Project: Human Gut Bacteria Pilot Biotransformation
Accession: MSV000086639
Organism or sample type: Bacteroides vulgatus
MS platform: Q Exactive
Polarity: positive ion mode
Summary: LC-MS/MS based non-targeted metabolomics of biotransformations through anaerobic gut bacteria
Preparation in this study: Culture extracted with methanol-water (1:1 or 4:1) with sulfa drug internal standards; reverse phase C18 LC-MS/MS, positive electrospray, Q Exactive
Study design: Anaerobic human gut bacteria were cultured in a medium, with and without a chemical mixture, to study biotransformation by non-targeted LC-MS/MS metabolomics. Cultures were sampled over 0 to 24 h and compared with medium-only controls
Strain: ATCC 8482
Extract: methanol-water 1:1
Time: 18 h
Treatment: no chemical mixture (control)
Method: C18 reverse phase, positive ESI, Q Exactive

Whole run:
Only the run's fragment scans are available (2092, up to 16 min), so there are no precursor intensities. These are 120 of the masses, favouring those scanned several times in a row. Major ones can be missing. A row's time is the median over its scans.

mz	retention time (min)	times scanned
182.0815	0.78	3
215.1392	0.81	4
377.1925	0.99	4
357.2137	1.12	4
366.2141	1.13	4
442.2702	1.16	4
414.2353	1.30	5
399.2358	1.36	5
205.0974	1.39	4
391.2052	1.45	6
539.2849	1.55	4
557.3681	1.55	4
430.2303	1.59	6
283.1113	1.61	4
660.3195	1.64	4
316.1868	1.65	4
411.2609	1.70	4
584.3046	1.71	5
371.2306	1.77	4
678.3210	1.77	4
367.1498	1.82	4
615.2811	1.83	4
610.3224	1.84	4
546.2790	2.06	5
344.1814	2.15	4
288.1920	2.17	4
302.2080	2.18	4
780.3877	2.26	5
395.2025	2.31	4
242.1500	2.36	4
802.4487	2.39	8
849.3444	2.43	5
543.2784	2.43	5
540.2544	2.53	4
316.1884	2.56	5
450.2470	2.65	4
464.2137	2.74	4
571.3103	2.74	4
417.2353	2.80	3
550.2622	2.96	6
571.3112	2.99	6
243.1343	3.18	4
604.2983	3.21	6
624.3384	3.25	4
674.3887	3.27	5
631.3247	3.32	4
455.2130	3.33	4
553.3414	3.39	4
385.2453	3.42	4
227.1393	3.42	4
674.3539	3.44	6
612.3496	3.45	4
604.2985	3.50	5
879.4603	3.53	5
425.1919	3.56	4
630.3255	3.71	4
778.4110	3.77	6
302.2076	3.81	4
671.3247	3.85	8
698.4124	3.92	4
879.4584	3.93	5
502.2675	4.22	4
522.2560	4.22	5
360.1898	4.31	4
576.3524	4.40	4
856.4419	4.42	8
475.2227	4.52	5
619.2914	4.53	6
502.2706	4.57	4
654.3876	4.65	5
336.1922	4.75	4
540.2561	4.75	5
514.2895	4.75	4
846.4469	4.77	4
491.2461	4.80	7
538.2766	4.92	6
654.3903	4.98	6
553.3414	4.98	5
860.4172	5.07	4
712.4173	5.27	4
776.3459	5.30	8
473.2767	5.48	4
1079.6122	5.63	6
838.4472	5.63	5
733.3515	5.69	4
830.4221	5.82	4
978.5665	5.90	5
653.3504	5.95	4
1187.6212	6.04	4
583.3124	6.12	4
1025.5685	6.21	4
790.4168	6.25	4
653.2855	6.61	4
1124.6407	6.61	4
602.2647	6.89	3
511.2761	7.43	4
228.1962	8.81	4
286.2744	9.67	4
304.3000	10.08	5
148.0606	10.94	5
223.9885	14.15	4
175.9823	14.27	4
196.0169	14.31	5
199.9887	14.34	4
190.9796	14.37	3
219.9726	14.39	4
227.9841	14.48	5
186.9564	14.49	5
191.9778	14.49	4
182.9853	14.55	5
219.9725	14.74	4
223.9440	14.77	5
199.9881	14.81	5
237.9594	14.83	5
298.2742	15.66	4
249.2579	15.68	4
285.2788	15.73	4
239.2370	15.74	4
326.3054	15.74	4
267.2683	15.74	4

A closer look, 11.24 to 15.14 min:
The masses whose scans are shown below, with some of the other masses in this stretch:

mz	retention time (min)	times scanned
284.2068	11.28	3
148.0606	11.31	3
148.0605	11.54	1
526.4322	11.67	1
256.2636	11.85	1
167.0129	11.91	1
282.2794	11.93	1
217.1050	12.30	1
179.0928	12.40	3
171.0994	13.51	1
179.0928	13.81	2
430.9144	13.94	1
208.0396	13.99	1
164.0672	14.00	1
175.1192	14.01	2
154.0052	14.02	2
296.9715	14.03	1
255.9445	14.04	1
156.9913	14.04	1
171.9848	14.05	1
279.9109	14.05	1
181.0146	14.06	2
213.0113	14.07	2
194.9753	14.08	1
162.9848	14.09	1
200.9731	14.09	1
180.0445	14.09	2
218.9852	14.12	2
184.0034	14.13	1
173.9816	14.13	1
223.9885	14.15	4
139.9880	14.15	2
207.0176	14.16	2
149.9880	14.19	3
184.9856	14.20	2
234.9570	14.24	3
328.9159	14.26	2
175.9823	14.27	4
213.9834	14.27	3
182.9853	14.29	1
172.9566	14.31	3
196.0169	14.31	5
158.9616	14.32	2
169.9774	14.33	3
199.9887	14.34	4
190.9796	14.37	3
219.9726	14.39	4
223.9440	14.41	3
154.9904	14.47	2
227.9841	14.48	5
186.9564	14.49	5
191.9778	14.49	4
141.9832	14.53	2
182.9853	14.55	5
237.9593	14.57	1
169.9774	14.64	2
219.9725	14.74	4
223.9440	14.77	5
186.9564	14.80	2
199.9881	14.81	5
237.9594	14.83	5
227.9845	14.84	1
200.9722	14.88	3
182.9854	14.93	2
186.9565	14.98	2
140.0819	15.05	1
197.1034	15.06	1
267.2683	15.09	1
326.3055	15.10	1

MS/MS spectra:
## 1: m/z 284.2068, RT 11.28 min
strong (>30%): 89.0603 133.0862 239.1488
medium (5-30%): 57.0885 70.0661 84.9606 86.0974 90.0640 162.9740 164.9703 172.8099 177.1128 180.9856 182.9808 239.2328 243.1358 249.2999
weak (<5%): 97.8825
Best ion formula, uncertain: C12H30NO6+. This spectrum alone may not be enough to confirm it.
Fragment ions:
  89.0603 = C4H9O2+
  133.0862 = C6H13O3+
  239.1488 = C10H23O6+ (C2H7N lost)

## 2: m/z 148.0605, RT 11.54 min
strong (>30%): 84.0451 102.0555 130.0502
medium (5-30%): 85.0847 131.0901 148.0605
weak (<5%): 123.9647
Level 2: glutamic acid | C5H9NO4 | [M+H]+ | NC(CCC(=O)O)C(=O)O Regioisomers cannot be ruled out by MS2.
Fragment ions:
  84.0451 = C4H6NO+ (CH2O2 + H2O lost)
  102.0555 = C4H8NO2+ (CH2O2 lost)
  130.0502 = C5H8NO3+ (H2O lost)
  148.0605 = C5H10NO4+ precursor

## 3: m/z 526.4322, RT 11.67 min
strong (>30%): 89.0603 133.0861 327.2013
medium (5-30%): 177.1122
C27H60NO8+; most likely C27H56O8 as [M+NH4]+. No structure assigned. Class: Organooxygen compounds.
Fragment ions:
  327.2013 = C14H31O8+ (C13H29N lost)
Candidates for C27H56O8 [M+NH4]+, with the chance of each:
  CCCCCCCCCCCCCOCCOCCOCCOCCOCCOCCOCCO: 0.19
  CCCCCCCCCCCC(C)OCCOCCOCCOCCOCCOCCOCCO (in silico): 0.10
  none of these: 0.71

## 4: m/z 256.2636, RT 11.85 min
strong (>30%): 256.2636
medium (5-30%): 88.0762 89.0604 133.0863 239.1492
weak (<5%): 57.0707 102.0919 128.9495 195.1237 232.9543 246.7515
The ion is C16H34NO+.

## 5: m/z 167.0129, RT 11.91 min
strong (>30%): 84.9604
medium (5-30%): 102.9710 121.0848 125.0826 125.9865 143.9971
Likely calcium adduct ion: CaC5H7N2O2+.

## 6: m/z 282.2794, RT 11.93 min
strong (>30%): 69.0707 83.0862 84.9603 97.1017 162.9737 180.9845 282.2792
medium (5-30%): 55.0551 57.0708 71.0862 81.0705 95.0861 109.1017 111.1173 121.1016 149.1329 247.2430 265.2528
The ion is C18H36NO+.
Fragment ions:
  55.0551 = C4H7+
  57.0708 = C4H9+
  69.0707 = C5H9+
  71.0862 = C5H11+
  81.0705 = C6H9+
  83.0862 = C6H11+ (C12H25NO lost)
  95.0861 = C7H11+ (C11H25NO lost)
  97.1017 = C7H13+ (C11H23NO lost)
  109.1017 = C8H13+ (C10H23NO lost)
  111.1173 = C8H15+ (C10H21NO lost)
  121.1016 = C9H13+
  149.1329 = C11H17+
  247.2430 = C18H31+ (H2O + NH3 lost)
  265.2528 = C18H33O+ (NH3 lost)
  282.2792 = C18H36NO+ precursor

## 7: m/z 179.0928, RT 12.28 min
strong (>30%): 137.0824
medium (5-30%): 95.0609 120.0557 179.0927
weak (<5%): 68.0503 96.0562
C8H11N4O+; most likely C8H10N4O as [M+H]+. No structure assigned.
Fragment ions:
  68.0503 = C4H6N+ (C4H5N3O lost)
  95.0609 = C5H7N2+ (C3H4N2O lost)
  96.0562 = C4H6N3+ (C4H5NO lost)
  120.0557 = C6H6N3+ (C2H5NO lost)
  137.0824 = C6H9N4+ (C2H2O lost)
  179.0927 = C8H11N4O+ precursor

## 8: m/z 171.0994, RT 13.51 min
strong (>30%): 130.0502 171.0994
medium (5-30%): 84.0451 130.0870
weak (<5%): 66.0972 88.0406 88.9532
By mass alone: 130.0870 C6H12NO2+.

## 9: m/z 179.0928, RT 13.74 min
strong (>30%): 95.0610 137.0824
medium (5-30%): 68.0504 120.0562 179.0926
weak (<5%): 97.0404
C8H11N4O+; most likely C8H10N4O as [M+H]+. No structure assigned.
Fragment ions:
  68.0504 = C4H6N+ (C4H5N3O lost)
  95.0610 = C5H7N2+ (C3H4N2O lost)
  97.0404 = C4H5N2O+ (C4H6N2 lost)
  120.0562 = C6H6N3+ (C2H5NO lost)
  137.0824 = C6H9N4+ (C2H2O lost)
  179.0926 = C8H11N4O+ precursor

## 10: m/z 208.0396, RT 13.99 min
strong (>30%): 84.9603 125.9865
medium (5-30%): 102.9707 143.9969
Likely calcium adduct ion: CaC7H10N3O2+.

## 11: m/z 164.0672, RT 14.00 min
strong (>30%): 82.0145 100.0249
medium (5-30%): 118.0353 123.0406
Likely magnesium adduct ion: MgC6H10N3O+.

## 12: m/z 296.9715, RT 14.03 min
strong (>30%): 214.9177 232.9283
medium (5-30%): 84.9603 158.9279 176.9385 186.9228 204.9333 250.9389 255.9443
Reads as inorganic or metal-containing ion.

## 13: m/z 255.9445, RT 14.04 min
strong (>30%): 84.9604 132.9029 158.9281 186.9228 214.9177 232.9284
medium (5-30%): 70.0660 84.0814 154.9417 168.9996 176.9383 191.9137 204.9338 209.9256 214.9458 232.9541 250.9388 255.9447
Reads as inorganic or metal-containing ion.

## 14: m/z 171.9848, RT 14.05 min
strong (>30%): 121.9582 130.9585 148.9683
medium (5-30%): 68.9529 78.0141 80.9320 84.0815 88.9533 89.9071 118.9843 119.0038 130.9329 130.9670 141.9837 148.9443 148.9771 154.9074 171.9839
Reads as inorganic or metal-containing ion.

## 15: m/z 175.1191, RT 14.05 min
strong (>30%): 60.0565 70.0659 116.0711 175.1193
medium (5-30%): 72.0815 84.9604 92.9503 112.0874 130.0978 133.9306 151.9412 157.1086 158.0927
Level 2: Arginine | C6H14N4O2 | [M+H]+ | N=C(N)NCCCC(N)C(=O)O.
Fragment ions:
  70.0659 = C4H8N+ (C2H7N3O2 lost)
  72.0815 = C4H10N+ (C2H5N3O2 lost)
  112.0874 = C5H10N3+ (CH5NO2 lost)
  116.0711 = C5H10NO2+ (CH5N3 lost)
  130.0978 = C5H12N3O+ (CH3NO lost)
  157.1086 = C6H13N4O+ (H2O lost)
  158.0927 = C6H12N3O2+ (NH3 lost)
  175.1193 = C6H15N4O2+ precursor

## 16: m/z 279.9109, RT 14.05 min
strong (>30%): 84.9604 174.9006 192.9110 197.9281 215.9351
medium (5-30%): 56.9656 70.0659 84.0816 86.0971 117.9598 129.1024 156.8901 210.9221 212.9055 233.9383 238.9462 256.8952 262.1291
Reads as inorganic or metal-containing ion.

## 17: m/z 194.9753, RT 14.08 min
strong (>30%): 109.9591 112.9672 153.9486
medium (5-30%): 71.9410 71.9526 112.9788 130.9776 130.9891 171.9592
Reads as inorganic or metal-containing ion.

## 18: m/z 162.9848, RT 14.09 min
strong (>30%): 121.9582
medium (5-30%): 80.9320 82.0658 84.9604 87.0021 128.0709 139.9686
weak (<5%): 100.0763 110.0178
Reads as inorganic or metal-containing ion.

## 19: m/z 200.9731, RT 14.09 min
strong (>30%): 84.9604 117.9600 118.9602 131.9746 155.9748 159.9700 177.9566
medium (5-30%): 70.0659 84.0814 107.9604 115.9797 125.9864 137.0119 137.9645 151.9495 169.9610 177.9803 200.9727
Reads as inorganic or metal-containing ion.

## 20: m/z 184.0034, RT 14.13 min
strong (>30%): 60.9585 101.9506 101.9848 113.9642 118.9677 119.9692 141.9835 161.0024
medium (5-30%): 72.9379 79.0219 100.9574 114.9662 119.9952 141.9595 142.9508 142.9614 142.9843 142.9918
Reads as inorganic or metal-containing ion.

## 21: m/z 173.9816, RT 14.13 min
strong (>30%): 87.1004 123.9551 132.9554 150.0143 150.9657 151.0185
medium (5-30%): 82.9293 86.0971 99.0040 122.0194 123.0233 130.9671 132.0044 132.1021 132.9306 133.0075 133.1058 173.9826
No confident match or formula.

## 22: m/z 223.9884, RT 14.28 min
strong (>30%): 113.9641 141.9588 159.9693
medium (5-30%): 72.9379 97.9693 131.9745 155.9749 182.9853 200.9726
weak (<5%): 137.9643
Reads as inorganic or metal-containing ion.

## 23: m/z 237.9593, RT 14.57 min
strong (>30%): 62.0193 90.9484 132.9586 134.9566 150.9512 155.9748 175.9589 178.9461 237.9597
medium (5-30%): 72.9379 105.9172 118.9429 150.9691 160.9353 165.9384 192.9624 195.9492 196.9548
Reads as inorganic or metal-containing ion.

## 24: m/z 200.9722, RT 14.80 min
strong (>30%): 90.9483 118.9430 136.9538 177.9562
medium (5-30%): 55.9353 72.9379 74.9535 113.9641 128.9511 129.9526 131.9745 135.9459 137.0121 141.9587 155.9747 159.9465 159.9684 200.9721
Reads as inorganic or metal-containing ion.

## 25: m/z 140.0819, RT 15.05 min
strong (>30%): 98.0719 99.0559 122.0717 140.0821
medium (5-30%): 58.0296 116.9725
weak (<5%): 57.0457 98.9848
The ion is C6H10N3O+. Class: Organonitrogen compounds.
Fragment ions:
  57.0457 = C2H5N2+ (C4H5NO lost)
  58.0296 = C2H4NO+ (C4H6N2 lost)
  98.0719 = C4H8N3+ (C2H2O lost)
  99.0559 = C4H7N2O+ (C2H3N lost)
  122.0717 = C6H8N3+ (H2O lost)
  140.0821 = C6H10N3O+ precursor

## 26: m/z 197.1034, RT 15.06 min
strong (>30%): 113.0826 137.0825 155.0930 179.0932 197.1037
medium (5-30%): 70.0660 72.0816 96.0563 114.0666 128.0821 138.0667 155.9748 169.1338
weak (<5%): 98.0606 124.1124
C8H13N4O2+; most likely C8H12N4O2 as [M+H]+. No structure assigned.
Fragment ions:
  70.0660 = C4H8N+ (C4H5N3O2 lost)
  72.0816 = C4H10N+ (C4H3N3O2 lost)
  96.0563 = C4H6N3+ (C4H7NO2 lost)
  98.0606 = C5H8NO+ (C3H5N3O lost)
  113.0826 = C4H9N4+ (C4H4O2 lost)
  114.0666 = C4H8N3O+ (C4H5NO lost)
  128.0821 = C5H10N3O+ (C3H3NO lost)
  137.0825 = C6H9N4+ (C2H4O2 lost)
  138.0667 = C6H8N3O+ (C2H5NO lost)
  155.0930 = C6H11N4O+ (C2H2O lost)
  179.0932 = C8H11N4O+ (H2O lost)
  197.1037 = C8H13N4O2+ precursor

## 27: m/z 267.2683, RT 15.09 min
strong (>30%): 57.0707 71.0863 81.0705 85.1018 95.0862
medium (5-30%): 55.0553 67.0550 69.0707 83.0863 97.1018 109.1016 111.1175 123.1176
The ion is C18H35O+. Class: Fatty Acyls.
Fragment ions:
  55.0553 = C4H7+
  57.0707 = C4H9+
  67.0550 = C5H7+
  69.0707 = C5H9+ (C13H26O lost)
  71.0863 = C5H11+ (C13H24O lost)
  81.0705 = C6H9+ (C12H26O lost)
  83.0863 = C6H11+ (C12H24O lost)
  85.1018 = C6H13+ (C12H22O lost)
  95.0862 = C7H11+ (C11H24O lost)
  97.1018 = C7H13+ (C11H22O lost)
  109.1016 = C8H13+ (C10H22O lost)
  111.1175 = C8H15+ (C10H20O lost)
  123.1176 = C9H15+ (C9H20O lost)

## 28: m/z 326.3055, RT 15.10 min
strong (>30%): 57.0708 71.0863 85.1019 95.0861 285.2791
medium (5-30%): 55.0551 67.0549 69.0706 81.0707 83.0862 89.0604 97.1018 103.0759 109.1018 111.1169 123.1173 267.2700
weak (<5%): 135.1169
The ion is C20H40NO2+.
Fragment ions:
  55.0551 = C4H7+
  57.0708 = C4H9+
  67.0549 = C5H7+
  69.0706 = C5H9+
  71.0863 = C5H11+
  81.0707 = C6H9+
  83.0862 = C6H11+
  85.1019 = C6H13+
  95.0861 = C7H11+
  97.1018 = C7H13+
  103.0759 = C5H11O2+
  109.1018 = C8H13+
  111.1169 = C8H15+
  123.1173 = C9H15+
  135.1169 = C10H15+
  285.2791 = C18H37O2+ (C2H3N lost)

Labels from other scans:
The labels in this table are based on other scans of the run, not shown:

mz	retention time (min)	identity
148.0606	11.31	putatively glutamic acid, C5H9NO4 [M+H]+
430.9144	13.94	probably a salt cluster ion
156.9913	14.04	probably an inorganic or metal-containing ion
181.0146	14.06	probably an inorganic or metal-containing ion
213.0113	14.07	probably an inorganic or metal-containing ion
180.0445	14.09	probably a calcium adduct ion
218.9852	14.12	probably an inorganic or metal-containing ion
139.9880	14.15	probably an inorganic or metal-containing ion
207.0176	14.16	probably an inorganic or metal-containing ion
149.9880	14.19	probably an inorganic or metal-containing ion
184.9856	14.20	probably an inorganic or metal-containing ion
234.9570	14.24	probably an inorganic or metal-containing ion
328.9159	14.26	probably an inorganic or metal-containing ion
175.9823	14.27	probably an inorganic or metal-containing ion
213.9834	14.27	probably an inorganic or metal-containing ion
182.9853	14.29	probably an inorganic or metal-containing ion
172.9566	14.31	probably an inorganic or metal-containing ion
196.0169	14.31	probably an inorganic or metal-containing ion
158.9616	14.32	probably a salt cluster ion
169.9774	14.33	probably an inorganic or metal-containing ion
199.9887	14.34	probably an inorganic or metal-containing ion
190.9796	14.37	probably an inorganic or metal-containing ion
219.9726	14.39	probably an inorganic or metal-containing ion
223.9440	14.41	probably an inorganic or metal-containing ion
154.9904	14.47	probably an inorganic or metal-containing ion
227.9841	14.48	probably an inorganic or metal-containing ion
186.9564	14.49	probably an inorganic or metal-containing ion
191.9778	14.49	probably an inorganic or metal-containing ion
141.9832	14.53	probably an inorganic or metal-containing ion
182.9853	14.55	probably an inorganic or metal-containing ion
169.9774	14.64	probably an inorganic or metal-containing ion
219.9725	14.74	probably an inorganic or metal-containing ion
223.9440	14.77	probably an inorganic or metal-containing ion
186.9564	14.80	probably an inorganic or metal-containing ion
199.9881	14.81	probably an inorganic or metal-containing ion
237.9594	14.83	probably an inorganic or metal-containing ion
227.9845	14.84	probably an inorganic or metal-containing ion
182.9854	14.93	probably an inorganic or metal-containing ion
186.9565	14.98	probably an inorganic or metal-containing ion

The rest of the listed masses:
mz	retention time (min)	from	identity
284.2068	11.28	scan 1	tentatively C12H30NO6+
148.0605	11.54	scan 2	putatively glutamic acid, C5H9NO4 [M+H]+
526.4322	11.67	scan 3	probably C27H56O8 [M+NH4]+
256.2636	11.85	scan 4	probably C16H34NO+
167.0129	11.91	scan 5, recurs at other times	probably a calcium adduct ion (perhaps background, or a peak's tail)
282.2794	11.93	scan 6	C18H36NO+
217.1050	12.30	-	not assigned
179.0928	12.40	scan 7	probably C8H10N4O [M+H]+
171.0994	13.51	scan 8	not assigned
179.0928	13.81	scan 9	probably C8H10N4O [M+H]+
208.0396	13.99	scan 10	probably a calcium adduct ion
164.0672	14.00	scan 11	probably a magnesium adduct ion
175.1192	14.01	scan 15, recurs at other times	putatively Arginine, C6H14N4O2 [M+H]+ (perhaps background, or a peak's tail)
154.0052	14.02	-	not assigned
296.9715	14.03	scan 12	probably an inorganic or metal-containing ion
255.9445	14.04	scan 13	probably an inorganic or metal-containing ion
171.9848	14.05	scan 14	probably an inorganic or metal-containing ion
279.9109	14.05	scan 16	probably an inorganic or metal-containing ion
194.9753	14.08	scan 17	probably an inorganic or metal-containing ion
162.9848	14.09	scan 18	probably an inorganic or metal-containing ion
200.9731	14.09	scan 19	probably an inorganic or metal-containing ion
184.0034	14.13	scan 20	probably an inorganic or metal-containing ion
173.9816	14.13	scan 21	not assigned
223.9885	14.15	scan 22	probably an inorganic or metal-containing ion
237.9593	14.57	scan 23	probably an inorganic or metal-containing ion
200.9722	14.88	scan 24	probably an inorganic or metal-containing ion
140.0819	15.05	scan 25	C6H10N3O+
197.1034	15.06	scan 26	probably C8H12N4O2 [M+H]+
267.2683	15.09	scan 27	C18H35O+
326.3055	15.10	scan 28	C20H40NO2+